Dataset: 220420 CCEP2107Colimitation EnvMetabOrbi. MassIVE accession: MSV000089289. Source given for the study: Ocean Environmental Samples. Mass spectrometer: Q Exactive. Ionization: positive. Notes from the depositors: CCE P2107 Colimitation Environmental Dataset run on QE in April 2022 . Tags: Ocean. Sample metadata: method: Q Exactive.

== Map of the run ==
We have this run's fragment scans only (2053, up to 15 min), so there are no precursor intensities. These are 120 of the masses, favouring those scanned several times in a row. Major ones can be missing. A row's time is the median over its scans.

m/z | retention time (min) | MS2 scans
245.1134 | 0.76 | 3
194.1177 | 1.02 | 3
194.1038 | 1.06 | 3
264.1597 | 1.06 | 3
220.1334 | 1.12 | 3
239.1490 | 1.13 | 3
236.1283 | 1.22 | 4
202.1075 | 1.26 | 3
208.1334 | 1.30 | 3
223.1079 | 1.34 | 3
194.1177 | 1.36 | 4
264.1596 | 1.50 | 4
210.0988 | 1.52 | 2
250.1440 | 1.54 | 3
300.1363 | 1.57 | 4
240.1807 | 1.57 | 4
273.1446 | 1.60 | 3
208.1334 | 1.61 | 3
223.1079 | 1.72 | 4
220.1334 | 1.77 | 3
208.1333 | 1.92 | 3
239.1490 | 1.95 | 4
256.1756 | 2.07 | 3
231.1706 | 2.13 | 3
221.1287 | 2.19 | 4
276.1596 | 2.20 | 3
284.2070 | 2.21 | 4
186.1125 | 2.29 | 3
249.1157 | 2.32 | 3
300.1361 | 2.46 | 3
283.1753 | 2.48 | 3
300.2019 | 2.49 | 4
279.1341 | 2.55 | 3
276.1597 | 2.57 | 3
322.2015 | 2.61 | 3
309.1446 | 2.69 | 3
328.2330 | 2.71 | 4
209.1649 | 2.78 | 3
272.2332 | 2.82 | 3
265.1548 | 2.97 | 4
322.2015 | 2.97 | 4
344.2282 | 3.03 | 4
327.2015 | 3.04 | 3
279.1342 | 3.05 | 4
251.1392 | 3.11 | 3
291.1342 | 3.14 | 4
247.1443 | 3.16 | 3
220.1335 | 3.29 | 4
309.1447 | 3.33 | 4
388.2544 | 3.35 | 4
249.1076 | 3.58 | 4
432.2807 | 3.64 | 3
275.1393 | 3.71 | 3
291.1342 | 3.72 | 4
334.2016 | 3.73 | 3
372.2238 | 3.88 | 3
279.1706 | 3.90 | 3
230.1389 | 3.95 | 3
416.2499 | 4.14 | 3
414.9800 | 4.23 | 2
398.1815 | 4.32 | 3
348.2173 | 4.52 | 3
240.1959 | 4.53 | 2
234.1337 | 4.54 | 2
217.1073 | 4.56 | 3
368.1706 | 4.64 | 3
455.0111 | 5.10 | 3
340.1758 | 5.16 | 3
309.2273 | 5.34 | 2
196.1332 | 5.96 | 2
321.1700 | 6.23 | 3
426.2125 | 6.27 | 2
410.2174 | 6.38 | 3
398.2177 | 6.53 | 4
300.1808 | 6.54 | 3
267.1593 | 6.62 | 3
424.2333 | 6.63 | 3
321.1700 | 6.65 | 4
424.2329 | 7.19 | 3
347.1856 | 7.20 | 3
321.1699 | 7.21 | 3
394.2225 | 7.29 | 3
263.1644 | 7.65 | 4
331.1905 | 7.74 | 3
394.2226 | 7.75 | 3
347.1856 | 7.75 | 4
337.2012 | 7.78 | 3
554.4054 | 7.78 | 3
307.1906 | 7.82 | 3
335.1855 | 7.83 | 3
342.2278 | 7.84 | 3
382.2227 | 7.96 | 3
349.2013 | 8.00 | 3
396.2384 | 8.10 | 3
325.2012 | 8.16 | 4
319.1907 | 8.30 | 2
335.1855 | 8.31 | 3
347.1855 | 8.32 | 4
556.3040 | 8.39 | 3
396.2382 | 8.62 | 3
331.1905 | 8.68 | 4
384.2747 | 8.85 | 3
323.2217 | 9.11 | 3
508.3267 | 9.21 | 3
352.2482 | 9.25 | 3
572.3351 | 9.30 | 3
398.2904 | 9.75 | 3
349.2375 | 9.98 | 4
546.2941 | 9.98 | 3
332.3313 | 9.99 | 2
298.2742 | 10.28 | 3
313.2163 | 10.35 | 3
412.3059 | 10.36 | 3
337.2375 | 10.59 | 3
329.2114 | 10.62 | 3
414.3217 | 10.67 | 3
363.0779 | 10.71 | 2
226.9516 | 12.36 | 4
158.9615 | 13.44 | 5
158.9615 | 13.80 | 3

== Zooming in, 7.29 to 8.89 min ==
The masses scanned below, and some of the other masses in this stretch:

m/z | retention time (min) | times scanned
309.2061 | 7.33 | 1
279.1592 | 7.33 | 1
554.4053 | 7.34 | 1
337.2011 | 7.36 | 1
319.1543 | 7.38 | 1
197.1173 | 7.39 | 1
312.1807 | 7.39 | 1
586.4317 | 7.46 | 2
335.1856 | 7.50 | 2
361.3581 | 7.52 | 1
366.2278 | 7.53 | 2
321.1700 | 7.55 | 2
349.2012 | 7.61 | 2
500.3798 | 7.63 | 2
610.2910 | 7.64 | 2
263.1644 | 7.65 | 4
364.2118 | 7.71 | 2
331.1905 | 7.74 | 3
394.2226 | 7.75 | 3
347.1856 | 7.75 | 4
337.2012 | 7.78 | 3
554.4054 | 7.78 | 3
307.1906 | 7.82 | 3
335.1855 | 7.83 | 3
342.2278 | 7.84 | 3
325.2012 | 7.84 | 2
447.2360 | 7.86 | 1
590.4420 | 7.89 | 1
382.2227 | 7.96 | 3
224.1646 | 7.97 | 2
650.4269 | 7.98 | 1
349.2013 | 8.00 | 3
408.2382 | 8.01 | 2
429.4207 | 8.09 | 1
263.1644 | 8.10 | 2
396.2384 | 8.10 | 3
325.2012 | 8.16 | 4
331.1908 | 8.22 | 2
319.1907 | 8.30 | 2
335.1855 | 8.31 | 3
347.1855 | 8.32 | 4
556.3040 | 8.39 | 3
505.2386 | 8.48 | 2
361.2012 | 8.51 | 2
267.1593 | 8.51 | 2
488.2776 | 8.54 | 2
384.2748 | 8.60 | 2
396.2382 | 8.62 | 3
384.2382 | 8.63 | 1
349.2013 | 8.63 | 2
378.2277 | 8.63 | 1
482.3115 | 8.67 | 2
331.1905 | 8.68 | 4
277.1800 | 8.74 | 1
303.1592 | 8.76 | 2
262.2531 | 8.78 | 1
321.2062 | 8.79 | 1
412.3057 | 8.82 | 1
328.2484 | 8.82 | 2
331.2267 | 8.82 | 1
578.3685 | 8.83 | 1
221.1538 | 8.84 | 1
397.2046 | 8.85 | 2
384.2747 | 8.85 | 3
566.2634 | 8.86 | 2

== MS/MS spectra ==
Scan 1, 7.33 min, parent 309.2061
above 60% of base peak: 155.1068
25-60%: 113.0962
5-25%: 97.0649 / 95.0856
Ion formula C18H29O4+; adduct and structure open. Estimated probability 0.99.
Assigned peaks: 95.0856 C7H11+; 97.0649 C6H9O+; 113.0962 C7H13O+; 155.1068 C9H15O2+

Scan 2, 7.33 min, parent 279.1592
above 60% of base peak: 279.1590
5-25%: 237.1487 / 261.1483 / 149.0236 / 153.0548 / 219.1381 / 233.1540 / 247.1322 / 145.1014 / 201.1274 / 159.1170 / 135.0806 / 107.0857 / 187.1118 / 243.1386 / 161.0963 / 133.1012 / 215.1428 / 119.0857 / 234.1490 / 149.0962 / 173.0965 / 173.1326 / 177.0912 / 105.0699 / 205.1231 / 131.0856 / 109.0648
Likely formula C16H22O4 ([M+H]+, ion C16H23O4+). Estimated probability 0.89.
Assigned peaks: 105.0699 C8H9+; 107.0857 C8H11+; 109.0648 C7H9O+; 119.0857 C9H11+; 131.0856 C10H11+; 135.0806 C9H11O+; 149.0236 C8H5O3+; 149.0962 C10H13O+; 153.0548 C8H9O3+; 159.1170 C12H15+; 161.0963 C11H13O+; 173.0965 C12H13O+; 173.1326 C13H17+; 177.0912 C11H13O2+; 187.1118 C13H15O+ (C3H8O3 lost); 201.1274 C14H17O+ (C2H6O3 lost); 205.1231 C13H17O2+ (C3H6O2 lost); 215.1428 C15H19O+ (CH2O2 + H2O lost); 219.1381 C14H19O2+ (C2H4O2 lost); 233.1540 C15H21O2+ (CH2O2 lost); 237.1487 C14H21O3+ (C2H2O lost); 243.1386 C16H19O2+ (2 H2O lost); 247.1322 C15H19O3+ (CH4O lost); 261.1483 C16H21O3+ (H2O lost); 279.1590 C16H23O4+ precursor

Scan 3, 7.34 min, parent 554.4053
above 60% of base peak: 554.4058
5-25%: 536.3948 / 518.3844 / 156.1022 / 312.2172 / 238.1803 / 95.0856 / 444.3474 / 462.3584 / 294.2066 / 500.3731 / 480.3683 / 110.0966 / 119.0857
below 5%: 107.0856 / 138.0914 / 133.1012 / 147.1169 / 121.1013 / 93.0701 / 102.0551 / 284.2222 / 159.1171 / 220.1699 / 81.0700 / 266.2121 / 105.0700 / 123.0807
Likely formula C31H55NO7 ([M+H]+, ion C31H56NO7+). Estimated probability 0.89.
Assigned peaks: 81.0700 C6H9+; 93.0701 C7H9+; 95.0856 C7H11+; 102.0551 C4H8NO2+; 105.0700 C8H9+; 107.0856 C8H11+; 110.0966 C7H12N+; 119.0857 C9H11+; 123.0807 C8H11O+; 138.0914 C8H12NO+; 147.1169 C11H15+; 156.1022 C8H14NO2+; 159.1171 C12H15+; 220.1699 C14H22NO+; 238.1803 C14H24NO2+; 266.2121 C16H28NO2+; 284.2222 C16H30NO3+; 294.2066 C17H28NO3+; 312.2172 C17H30NO4+; 444.3474 C28H46NO3+; 462.3584 C28H48NO4+ (C3H8O3 lost); 480.3683 C28H50NO5+ (C3H6O2 lost); 500.3731 C31H50NO4+ (3 H2O lost); 518.3844 C31H52NO5+ (2 H2O lost); 536.3948 C31H54NO6+ (H2O lost); 554.4058 C31H56NO7+ precursor

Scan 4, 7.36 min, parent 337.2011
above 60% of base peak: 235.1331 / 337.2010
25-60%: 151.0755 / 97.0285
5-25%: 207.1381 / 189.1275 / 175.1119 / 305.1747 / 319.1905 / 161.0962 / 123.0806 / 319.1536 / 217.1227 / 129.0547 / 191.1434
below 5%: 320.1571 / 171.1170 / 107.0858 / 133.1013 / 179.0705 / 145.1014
Likely formula C19H28O5 ([M+H]+, ion C19H29O5+). Estimated probability 0.83.
Assigned peaks: 97.0285 C5H5O2+; 107.0858 C8H11+; 123.0806 C8H11O+; 129.0547 C6H9O3+; 151.0755 C9H11O2+; 161.0962 C11H13O+; 171.1170 C13H15+; 175.1119 C12H15O+; 179.0705 C10H11O3+; 189.1275 C13H17O+; 191.1434 C13H19O+; 207.1381 C13H19O2+; 217.1227 C14H17O2+; 235.1331 C14H19O3+; 305.1747 C18H25O4+ (CH4O lost); 319.1905 C19H27O4+ (H2O lost); 337.2010 C19H29O5+ precursor

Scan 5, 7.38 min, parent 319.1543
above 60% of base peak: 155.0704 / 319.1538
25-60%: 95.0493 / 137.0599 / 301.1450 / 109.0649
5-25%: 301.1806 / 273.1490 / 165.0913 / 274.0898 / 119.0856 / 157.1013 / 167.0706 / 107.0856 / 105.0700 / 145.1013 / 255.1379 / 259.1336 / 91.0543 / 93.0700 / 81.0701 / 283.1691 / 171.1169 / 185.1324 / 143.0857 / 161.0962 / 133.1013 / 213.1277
Ion formula C18H23O5+; adduct and structure open. Estimated probability 1.00.
Assigned peaks: 81.0701 C6H9+; 91.0543 C7H7+; 93.0700 C7H9+; 95.0493 C6H7O+; 105.0700 C8H9+; 107.0856 C8H11+; 109.0649 C7H9O+; 119.0856 C9H11+; 137.0599 C8H9O2+; 143.0857 C11H11+; 155.0704 C8H11O3+; 157.1013 C12H13+; 161.0962 C11H13O+; 165.0913 C10H13O2+; 167.0706 C9H11O3+; 171.1169 C13H15+; 185.1324 C14H17+; 213.1277 C15H17O+; 255.1379 C17H19O2+ (CH2O2 + H2O lost); 259.1336 C16H19O3+ (C2H4O2 lost); 273.1490 C17H21O3+ (CH2O2 lost); 319.1538 C18H23O5+ precursor

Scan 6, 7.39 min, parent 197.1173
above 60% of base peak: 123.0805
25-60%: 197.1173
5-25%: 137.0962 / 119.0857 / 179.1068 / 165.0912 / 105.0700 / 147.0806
Ion formula C11H17O3+; adduct and structure open. Estimated probability 1.00.
Assigned peaks: 105.0700 C8H9+ (C3H8O3 lost); 119.0857 C9H11+ (C2H6O3 lost); 123.0805 C8H11O+ (C3H6O2 lost); 137.0962 C9H13O+ (C2H4O2 lost); 147.0806 C10H11O+; 165.0912 C10H13O2+ (CH4O lost); 179.1068 C11H15O2+ (H2O lost); 197.1173 C11H17O3+ precursor

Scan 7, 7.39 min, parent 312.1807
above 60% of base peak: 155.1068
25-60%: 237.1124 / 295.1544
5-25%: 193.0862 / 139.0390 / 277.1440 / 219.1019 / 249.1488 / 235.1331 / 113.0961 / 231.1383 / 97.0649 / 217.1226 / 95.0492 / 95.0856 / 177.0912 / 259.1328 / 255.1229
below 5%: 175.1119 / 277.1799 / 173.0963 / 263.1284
Likely formula C16H22O5 ([M+NH4]+, ion C16H26NO5+). Estimated probability 0.99.
Assigned peaks: 95.0492 C6H7O+; 95.0856 C7H11+; 97.0649 C6H9O+; 113.0961 C7H13O+; 139.0390 C7H7O3+; 155.1068 C9H15O2+; 175.1119 C12H15O+; 177.0912 C11H13O2+; 193.0862 C11H13O3+; 217.1226 C14H17O2+; 219.1019 C13H15O3+; 231.1383 C15H19O2+; 235.1331 C14H19O3+ (C2H7NO2 lost); 237.1124 C13H17O4+ (C3H9NO lost); 249.1488 C15H21O3+ (CH5NO2 lost); 255.1229 C13H19O5+ (C3H7N lost); 259.1328 C16H19O3+ (2 H2O + NH3 lost); 263.1284 C15H19O4+; 277.1440 C16H21O4+ (H2O + NH3 lost); 295.1544 C16H23O5+ (NH3 lost)

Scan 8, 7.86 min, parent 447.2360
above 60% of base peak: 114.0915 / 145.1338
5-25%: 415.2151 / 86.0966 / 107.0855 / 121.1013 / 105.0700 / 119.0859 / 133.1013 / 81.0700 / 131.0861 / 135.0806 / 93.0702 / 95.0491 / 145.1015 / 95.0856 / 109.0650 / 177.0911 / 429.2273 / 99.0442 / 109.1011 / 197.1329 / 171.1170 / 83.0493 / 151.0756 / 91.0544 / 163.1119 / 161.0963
Small ions: 171.1170 C13H15+, 163.1119 C11H15O+, 151.0756 C9H11O2+, 145.1338 C7H17N2O+, 135.0806 C9H11O+, 131.0861 C10H11+, 119.0859 C9H11+, 114.0915 C6H12NO+, 109.1011 C8H13+, 109.0650 C7H9O+, 107.0855 C8H11+, 105.0700 C8H9+, 99.0442 C5H7O2+, 95.0856 C7H11+, 95.0491 C6H7O+, 93.0702 C7H9+, 91.0544 C7H7+, 86.0966 C5H12N+, 83.0493 C5H7O+, 81.0700 C6H9+. Possible markers: 86.0966 (leucine or isoleucine immonium).

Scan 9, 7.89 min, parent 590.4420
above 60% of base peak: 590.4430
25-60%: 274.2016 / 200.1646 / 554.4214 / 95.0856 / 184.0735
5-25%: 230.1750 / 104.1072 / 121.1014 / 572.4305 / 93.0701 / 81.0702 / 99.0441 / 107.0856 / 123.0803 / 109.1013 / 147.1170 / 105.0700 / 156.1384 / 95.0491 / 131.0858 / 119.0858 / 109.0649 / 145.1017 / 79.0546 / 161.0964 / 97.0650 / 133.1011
The ion is best explained as C35H60NO6+.
Assigned peaks: 79.0546 C6H7+; 81.0702 C6H9+; 93.0701 C7H9+; 95.0491 C6H7O+; 95.0856 C7H11+; 97.0650 C6H9O+; 99.0441 C5H7O2+; 104.1072 C5H14NO+; 105.0700 C8H9+; 107.0856 C8H11+; 109.0649 C7H9O+; 109.1013 C8H13+; 119.0858 C9H11+; 123.0803 C8H11O+; 131.0858 C10H11+; 147.1170 C11H15+; 156.1384 C9H18NO+; 161.0964 C11H13O+; 200.1646 C11H22NO2+; 230.1750 C12H24NO3+; 274.2016 C14H28NO4+; 554.4214 C35H56NO4+ (2 H2O lost); 572.4305 C35H58NO5+ (H2O lost); 590.4430 C35H60NO6+ precursor

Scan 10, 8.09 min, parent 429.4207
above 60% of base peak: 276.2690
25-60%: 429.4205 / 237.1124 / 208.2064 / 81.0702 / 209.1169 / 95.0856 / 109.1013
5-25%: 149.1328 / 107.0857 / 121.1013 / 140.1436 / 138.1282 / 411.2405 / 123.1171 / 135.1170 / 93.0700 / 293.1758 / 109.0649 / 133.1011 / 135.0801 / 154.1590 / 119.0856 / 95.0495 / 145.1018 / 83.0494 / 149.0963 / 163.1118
Likely formula C29H52N2 ([M+H]+, ion C29H53N2+). Estimated probability 0.93.
Ranked candidates for C29H52N2 [M+H]+: CC(C)=CCNCCCCN(CC=C(C)C)CC1C(C)=CCC2C(C)(C)CCCC12C: 0.19; CC(C)=CCCC(C)=CCCC(C)=CCNCCCCNCC=C(C)CCC=C(C)C (in silico): 0.10; not listed: 0.71
Assigned peaks: 81.0702 C6H9+; 93.0700 C7H9+; 95.0856 C7H11+; 107.0857 C8H11+; 109.1013 C8H13+; 119.0856 C9H11+; 123.1171 C9H15+; 135.1170 C10H15+; 138.1282 C9H16N+; 140.1436 C9H18N+; 149.1328 C11H17+; 154.1590 C10H20N+; 208.2064 C14H26N+; 276.2690 C19H34N+; 429.4205 C29H53N2+ precursor

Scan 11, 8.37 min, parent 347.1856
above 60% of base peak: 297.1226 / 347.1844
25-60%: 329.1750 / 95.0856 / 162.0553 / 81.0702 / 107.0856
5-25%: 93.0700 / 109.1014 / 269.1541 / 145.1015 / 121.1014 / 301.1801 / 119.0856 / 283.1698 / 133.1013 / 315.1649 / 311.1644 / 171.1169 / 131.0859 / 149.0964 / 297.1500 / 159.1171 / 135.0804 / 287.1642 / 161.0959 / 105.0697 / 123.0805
Ion formula C20H27O5+; adduct and structure open. Estimated probability 1.00.
Assigned peaks: 81.0702 C6H9+; 93.0700 C7H9+; 95.0856 C7H11+; 105.0697 C8H9+; 107.0856 C8H11+; 109.1014 C8H13+; 119.0856 C9H11+; 123.0805 C8H11O+; 131.0859 C10H11+; 135.0804 C9H11O+; 149.0964 C10H13O+; 159.1171 C12H15+; 161.0959 C11H13O+; 171.1169 C13H15+; 269.1541 C18H21O2+ (C2H6O3 lost); 283.1698 C19H23O2+ (CH2O2 + H2O lost); 287.1642 C18H23O3+ (C2H4O2 lost); 301.1801 C19H25O3+ (CH2O2 lost); 311.1644 C20H23O3+ (2 H2O lost); 329.1750 C20H25O4+ (H2O lost); 347.1844 C20H27O5+ precursor

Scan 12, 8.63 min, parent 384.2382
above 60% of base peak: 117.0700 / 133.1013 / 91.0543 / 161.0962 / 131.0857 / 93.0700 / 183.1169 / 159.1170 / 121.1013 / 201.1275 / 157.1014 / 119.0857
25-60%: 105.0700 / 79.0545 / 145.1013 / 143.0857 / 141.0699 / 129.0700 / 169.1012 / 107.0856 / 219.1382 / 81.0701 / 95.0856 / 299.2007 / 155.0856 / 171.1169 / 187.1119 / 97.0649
Likely formula C20H30O6 ([M+NH4]+, ion C20H34NO6+). Estimated probability 0.98.
Assigned peaks: 79.0545 C6H7+; 81.0701 C6H9+; 91.0543 C7H7+; 93.0700 C7H9+; 95.0856 C7H11+; 97.0649 C6H9O+; 105.0700 C8H9+; 107.0856 C8H11+; 117.0700 C9H9+; 119.0857 C9H11+; 129.0700 C10H9+; 131.0857 C10H11+; 141.0699 C11H9+; 143.0857 C11H11+; 155.0856 C12H11+; 157.1014 C12H13+; 159.1170 C12H15+; 161.0962 C11H13O+; 169.1012 C13H13+; 171.1169 C13H15+; 183.1169 C14H15+; 187.1119 C13H15O+; 201.1275 C14H17O+; 219.1382 C14H19O2+

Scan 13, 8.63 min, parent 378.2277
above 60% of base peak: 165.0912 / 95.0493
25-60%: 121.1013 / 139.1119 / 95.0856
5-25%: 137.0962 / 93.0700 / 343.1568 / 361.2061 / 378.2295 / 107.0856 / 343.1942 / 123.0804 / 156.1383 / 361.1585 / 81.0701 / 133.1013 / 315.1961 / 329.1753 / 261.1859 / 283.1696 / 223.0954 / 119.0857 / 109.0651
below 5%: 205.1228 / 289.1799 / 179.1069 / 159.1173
Likely formula C21H28O5 ([M+NH4]+, ion C21H32NO5+). Estimated probability 0.96.
Assigned peaks: 81.0701 C6H9+; 93.0700 C7H9+; 95.0493 C6H7O+; 95.0856 C7H11+; 107.0856 C8H11+; 109.0651 C7H9O+; 119.0857 C9H11+; 123.0804 C8H11O+; 137.0962 C9H13O+; 139.1119 C9H15O+; 156.1383 C9H18NO+; 159.1173 C12H15+; 165.0912 C10H13O2+; 179.1069 C11H15O2+; 205.1228 C13H17O2+; 261.1859 C17H25O2+; 283.1696 C19H23O2+; 289.1799 C18H25O3+ (C3H7NO2 lost); 315.1961 C20H27O3+ (CH5NO2 lost); 329.1753 C20H25O4+; 378.2295 C21H32NO5+ precursor

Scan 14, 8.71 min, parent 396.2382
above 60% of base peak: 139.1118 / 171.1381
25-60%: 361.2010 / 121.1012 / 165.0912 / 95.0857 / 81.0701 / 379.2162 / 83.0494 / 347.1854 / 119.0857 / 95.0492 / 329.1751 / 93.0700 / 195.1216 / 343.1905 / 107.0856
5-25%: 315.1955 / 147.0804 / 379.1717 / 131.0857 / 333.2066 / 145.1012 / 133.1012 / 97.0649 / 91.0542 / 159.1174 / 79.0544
Likely formula C21H30O6 ([M+NH4]+, ion C21H34NO6+). Estimated probability 0.95.
Assigned peaks: 79.0544 C6H7+; 81.0701 C6H9+; 83.0494 C5H7O+; 91.0542 C7H7+; 93.0700 C7H9+; 95.0492 C6H7O+; 95.0857 C7H11+; 97.0649 C6H9O+; 107.0856 C8H11+; 119.0857 C9H11+; 131.0857 C10H11+; 139.1118 C9H15O+; 147.0804 C10H11O+; 159.1174 C12H15+; 165.0912 C10H13O2+; 171.1381 C10H19O2+; 315.1955 C20H27O3+; 329.1751 C20H25O4+; 333.2066 C20H29O4+ (CH5NO2 lost); 343.1905 C21H27O4+ (2 H2O + NH3 lost); 347.1854 C20H27O5+; 361.2010 C21H29O5+ (H2O + NH3 lost)

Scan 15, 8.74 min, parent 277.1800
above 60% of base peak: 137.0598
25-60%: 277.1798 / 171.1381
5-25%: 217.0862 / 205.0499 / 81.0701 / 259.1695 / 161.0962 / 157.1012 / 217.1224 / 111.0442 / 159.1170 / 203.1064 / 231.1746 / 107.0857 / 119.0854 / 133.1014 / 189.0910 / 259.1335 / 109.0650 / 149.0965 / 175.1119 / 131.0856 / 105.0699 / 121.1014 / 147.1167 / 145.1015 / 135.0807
Ion formula C17H25O3+; adduct and structure open. Estimated probability 1.00.
Assigned peaks: 81.0701 C6H9+; 105.0699 C8H9+; 107.0857 C8H11+; 109.0650 C7H9O+; 111.0442 C6H7O2+; 119.0854 C9H11+; 131.0856 C10H11+; 135.0807 C9H11O+; 137.0598 C8H9O2+; 147.1167 C11H15+; 149.0965 C10H13O+; 157.1012 C12H13+; 159.1170 C12H15+; 161.0962 C11H13O+; 171.1381 C10H19O2+; 175.1119 C12H15O+; 189.0910 C12H13O2+ (C5H12O lost); 203.1064 C13H15O2+ (C4H10O lost); 217.1224 C14H17O2+ (C3H8O lost); 231.1746 C16H23O+ (CH2O2 lost); 259.1695 C17H23O2+ (H2O lost); 277.1798 C17H25O3+ precursor

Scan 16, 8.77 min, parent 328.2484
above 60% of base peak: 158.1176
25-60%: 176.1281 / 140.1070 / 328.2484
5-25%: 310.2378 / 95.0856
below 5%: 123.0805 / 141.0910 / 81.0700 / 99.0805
[M+H]+ of C18H33NO4; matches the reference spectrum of CC(C)CC1NC(=O)CCCCCCCC(C)OC(=O)CC1O.
Assigned peaks: 123.0805 C8H11O+; 140.1070 C8H14NO+; 158.1176 C8H16NO2+; 176.1281 C8H18NO3+; 310.2378 C18H32NO3+ (H2O lost); 328.2484 C18H34NO4+ precursor

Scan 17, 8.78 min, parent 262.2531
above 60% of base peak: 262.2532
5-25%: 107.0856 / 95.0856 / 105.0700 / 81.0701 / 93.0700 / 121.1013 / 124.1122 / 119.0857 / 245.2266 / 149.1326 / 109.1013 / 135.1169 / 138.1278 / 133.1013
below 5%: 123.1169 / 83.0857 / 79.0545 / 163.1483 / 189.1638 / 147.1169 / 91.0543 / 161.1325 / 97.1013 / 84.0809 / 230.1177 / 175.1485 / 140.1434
Ion formula C18H32N+; adduct and structure open. Estimated probability 1.00.
Assigned peaks: 79.0545 C6H7+; 81.0701 C6H9+; 83.0857 C6H11+; 84.0809 C5H10N+; 91.0543 C7H7+; 93.0700 C7H9+; 95.0856 C7H11+; 97.1013 C7H13+; 105.0700 C8H9+; 107.0856 C8H11+; 109.1013 C8H13+; 119.0857 C9H11+; 123.1169 C9H15+; 124.1122 C8H14N+; 135.1169 C10H15+; 138.1278 C9H16N+; 140.1434 C9H18N+; 147.1169 C11H15+; 149.1326 C11H17+; 161.1325 C12H17+; 163.1483 C12H19+ (C6H13N lost); 175.1485 C13H19+ (C5H13N lost); 189.1638 C14H21+ (C4H11N lost); 245.2266 C18H29+ (NH3 lost); 262.2532 C18H32N+ precursor

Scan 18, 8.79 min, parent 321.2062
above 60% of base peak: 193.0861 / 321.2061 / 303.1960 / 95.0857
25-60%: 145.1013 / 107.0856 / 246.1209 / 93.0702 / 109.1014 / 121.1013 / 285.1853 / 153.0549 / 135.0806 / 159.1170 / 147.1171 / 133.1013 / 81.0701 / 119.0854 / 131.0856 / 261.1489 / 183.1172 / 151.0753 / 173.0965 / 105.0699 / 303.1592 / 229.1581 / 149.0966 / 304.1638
Likely formula C19H28O4 ([M+H]+, ion C19H29O4+). Estimated probability 0.84.
Assigned peaks: 81.0701 C6H9+; 93.0702 C7H9+; 95.0857 C7H11+; 105.0699 C8H9+; 107.0856 C8H11+; 109.1014 C8H13+; 119.0854 C9H11+; 131.0856 C10H11+; 135.0806 C9H11O+; 147.1171 C11H15+; 149.0966 C10H13O+; 151.0753 C9H11O2+; 153.0549 C8H9O3+; 159.1170 C12H15+; 173.0965 C12H13O+; 193.0861 C11H13O3+; 229.1581 C16H21O+ (C3H8O3 lost); 261.1489 C16H21O3+ (C3H8O lost); 285.1853 C19H25O2+ (2 H2O lost); 303.1960 C19H27O3+ (H2O lost); 321.2061 C19H29O4+ precursor

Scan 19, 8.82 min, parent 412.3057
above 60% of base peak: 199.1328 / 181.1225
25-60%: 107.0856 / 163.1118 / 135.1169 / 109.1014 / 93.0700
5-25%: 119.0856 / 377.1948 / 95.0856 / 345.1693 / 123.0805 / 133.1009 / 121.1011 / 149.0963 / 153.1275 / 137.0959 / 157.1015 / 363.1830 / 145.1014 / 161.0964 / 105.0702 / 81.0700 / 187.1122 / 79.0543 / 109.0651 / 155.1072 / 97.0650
Ion formula C23H42NO5+; adduct and structure open. Estimated probability 0.98.
Assigned peaks: 79.0543 C6H7+; 81.0700 C6H9+; 93.0700 C7H9+; 95.0856 C7H11+; 97.0650 C6H9O+; 105.0702 C8H9+; 107.0856 C8H11+; 109.0651 C7H9O+; 109.1014 C8H13+; 119.0856 C9H11+; 123.0805 C8H11O+; 135.1169 C10H15+; 137.0959 C9H13O+; 149.0963 C10H13O+; 153.1275 C10H17O+; 155.1072 C9H15O2+; 157.1015 C12H13+; 161.0964 C11H13O+; 163.1118 C11H15O+; 181.1225 C11H17O2+; 187.1122 C13H15O+; 199.1328 C11H19O3+

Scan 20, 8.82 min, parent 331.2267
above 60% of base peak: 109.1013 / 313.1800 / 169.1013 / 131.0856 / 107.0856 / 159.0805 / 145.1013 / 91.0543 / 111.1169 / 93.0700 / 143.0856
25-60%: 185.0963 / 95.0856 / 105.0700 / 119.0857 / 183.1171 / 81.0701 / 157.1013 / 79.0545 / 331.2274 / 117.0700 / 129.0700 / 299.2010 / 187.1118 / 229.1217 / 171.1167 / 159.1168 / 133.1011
Ion formula C21H31O3+; adduct and structure open. Estimated probability 1.00.
Assigned peaks: 79.0545 C6H7+; 81.0701 C6H9+; 91.0543 C7H7+; 93.0700 C7H9+; 95.0856 C7H11+; 105.0700 C8H9+; 107.0856 C8H11+; 109.1013 C8H13+; 111.1169 C8H15+; 117.0700 C9H9+; 119.0857 C9H11+; 129.0700 C10H9+; 131.0856 C10H11+; 143.0856 C11H11+; 157.1013 C12H13+; 159.0805 C11H11O+; 159.1168 C12H15+; 169.1013 C13H13+; 171.1167 C13H15+; 183.1171 C14H15+; 185.0963 C13H13O+; 187.1118 C13H15O+; 229.1217 C15H17O2+; 299.2010 C20H27O2+ (CH4O lost); 331.2274 C21H31O3+ precursor

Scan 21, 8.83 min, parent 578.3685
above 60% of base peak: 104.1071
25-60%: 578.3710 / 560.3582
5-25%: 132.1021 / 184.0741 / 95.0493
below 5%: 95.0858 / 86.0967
Tentative composition C32H52NO8+. Estimated probability 0.52.
Assigned peaks: 86.0967 C5H12N+; 95.0493 C6H7O+; 95.0858 C7H11+; 104.1071 C5H14NO+; 132.1021 C6H14NO2+; 560.3582 C32H50NO7+ (H2O lost); 578.3710 C32H52NO8+ precursor

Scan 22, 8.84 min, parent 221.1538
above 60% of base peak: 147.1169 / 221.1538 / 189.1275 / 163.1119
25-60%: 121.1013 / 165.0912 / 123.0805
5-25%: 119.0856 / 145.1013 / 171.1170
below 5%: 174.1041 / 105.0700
Ion formula C14H21O2+; adduct and structure open. Estimated probability 1.00.
Assigned peaks: 105.0700 C8H9+; 119.0856 C9H11+; 123.0805 C8H11O+ (C6H10O lost); 147.1169 C11H15+ (C3H6O2 lost); 163.1119 C11H15O+ (C3H6O lost); 165.0912 C10H13O2+ (C4H8 lost); 171.1170 C13H15+; 189.1275 C13H17O+ (CH4O lost); 221.1538 C14H21O2+ precursor

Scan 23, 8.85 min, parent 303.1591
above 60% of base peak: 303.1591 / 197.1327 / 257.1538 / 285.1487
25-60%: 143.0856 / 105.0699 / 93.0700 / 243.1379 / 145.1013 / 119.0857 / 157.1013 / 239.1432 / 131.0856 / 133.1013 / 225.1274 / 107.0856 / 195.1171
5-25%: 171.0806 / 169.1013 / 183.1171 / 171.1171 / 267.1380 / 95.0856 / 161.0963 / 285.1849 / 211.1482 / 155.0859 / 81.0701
Ion formula C18H23O4+; adduct and structure open. Estimated probability 1.00.
Assigned peaks: 81.0701 C6H9+; 93.0700 C7H9+; 95.0856 C7H11+; 105.0699 C8H9+; 107.0856 C8H11+; 119.0857 C9H11+; 131.0856 C10H11+; 143.0856 C11H11+; 155.0859 C12H11+; 157.1013 C12H13+; 161.0963 C11H13O+; 169.1013 C13H13+; 171.0806 C12H11O+; 171.1171 C13H15+; 183.1171 C14H15+; 195.1171 C15H15+; 197.1327 C15H17+; 211.1482 C16H19+ (C2H4O4 lost); 225.1274 C16H17O+ (C2H6O3 lost); 239.1432 C17H19O+ (CH2O2 + H2O lost); 243.1379 C16H19O2+ (C2H4O2 lost); 257.1538 C17H21O2+ (CH2O2 lost); 267.1380 C18H19O2+ (2 H2O lost); 285.1487 C18H21O3+ (H2O lost); 303.1591 C18H23O4+ precursor

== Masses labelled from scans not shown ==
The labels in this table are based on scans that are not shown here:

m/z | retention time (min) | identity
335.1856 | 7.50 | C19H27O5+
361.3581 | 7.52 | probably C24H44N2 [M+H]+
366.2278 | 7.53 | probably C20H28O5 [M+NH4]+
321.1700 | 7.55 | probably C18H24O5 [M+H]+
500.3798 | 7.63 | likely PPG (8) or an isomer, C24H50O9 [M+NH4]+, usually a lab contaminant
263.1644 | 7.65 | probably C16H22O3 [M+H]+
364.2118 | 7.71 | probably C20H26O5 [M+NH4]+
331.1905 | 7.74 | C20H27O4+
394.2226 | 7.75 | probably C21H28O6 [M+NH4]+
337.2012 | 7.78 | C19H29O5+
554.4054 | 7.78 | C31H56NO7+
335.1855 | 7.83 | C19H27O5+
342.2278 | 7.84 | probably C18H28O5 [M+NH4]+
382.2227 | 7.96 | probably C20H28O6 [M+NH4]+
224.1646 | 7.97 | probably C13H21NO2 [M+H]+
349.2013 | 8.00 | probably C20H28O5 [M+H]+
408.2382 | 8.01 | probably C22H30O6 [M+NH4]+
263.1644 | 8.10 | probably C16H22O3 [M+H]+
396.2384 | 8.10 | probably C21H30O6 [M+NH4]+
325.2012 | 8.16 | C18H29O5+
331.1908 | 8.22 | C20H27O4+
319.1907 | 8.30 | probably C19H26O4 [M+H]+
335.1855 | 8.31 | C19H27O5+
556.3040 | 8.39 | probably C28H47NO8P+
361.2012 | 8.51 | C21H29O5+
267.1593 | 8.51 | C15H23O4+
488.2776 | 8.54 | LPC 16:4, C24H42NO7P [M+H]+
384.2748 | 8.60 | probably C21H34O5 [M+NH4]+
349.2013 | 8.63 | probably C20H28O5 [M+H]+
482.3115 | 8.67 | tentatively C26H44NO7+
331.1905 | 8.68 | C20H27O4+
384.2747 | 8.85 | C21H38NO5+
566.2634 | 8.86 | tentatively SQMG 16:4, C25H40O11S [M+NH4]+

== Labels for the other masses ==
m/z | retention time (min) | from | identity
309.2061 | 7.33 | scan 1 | C18H29O4+
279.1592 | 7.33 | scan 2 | probably C16H22O4 [M+H]+
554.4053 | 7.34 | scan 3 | probably C31H55NO7 [M+H]+
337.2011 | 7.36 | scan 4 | probably C19H28O5 [M+H]+
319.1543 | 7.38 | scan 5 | C18H23O5+
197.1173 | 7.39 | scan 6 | C11H17O3+
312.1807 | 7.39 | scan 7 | probably C16H22O5 [M+NH4]+
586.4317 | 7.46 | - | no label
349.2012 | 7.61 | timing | probably [M+H]+ of the molecule that gives 366.2278 (C20H28O5)
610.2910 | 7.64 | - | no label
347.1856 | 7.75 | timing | probably [M+H]+ of the molecule that gives 364.2118 (C20H26O5)
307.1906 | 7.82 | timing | probably [M+H-H2O]+ of the molecule that gives 342.2278 (C18H28O5)
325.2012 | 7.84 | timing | probably [M+H]+ of the molecule that gives 342.2278 (C18H28O5)
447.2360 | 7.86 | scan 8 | no label
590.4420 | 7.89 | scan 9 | C35H60NO6+
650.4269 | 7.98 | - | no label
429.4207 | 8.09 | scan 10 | probably C29H52N2 [M+H]+
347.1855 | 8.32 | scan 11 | C20H27O5+
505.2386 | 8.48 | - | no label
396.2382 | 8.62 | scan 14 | probably C21H30O6 [M+NH4]+
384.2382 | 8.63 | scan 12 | probably C20H30O6 [M+NH4]+
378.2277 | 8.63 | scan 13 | probably C21H28O5 [M+NH4]+
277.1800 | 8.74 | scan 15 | C17H25O3+
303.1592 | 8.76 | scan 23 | C18H23O4+
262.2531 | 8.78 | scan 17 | C18H32N+
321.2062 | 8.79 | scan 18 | probably C19H28O4 [M+H]+
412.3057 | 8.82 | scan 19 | C23H42NO5+
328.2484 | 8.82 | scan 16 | putatively CC(C)CC1NC(=O)CCCCCCCC(C)OC(=O)CC1O, C18H33NO4 [M+H]+
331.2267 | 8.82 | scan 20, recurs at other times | C21H31O3+ (perhaps background, or a peak's tail)
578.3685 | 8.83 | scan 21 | tentatively C32H52NO8+
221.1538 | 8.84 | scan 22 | C14H21O2+
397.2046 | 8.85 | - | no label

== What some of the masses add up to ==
- At 7.53 min, 2 masses probably come from one molecule, C20H28O5: 366.2278 [M+NH4]+ and 349.2012 [M+H]+.
- At 7.71 min, 2 masses probably come from one molecule, C20H26O5: 364.2118 [M+NH4]+ and 347.1856 [M+H]+.
- At 7.84 min, 3 masses probably come from one molecule, C18H28O5: 342.2278 [M+NH4]+, 325.2012 [M+H]+ and 307.1906 [M+H-H2O]+.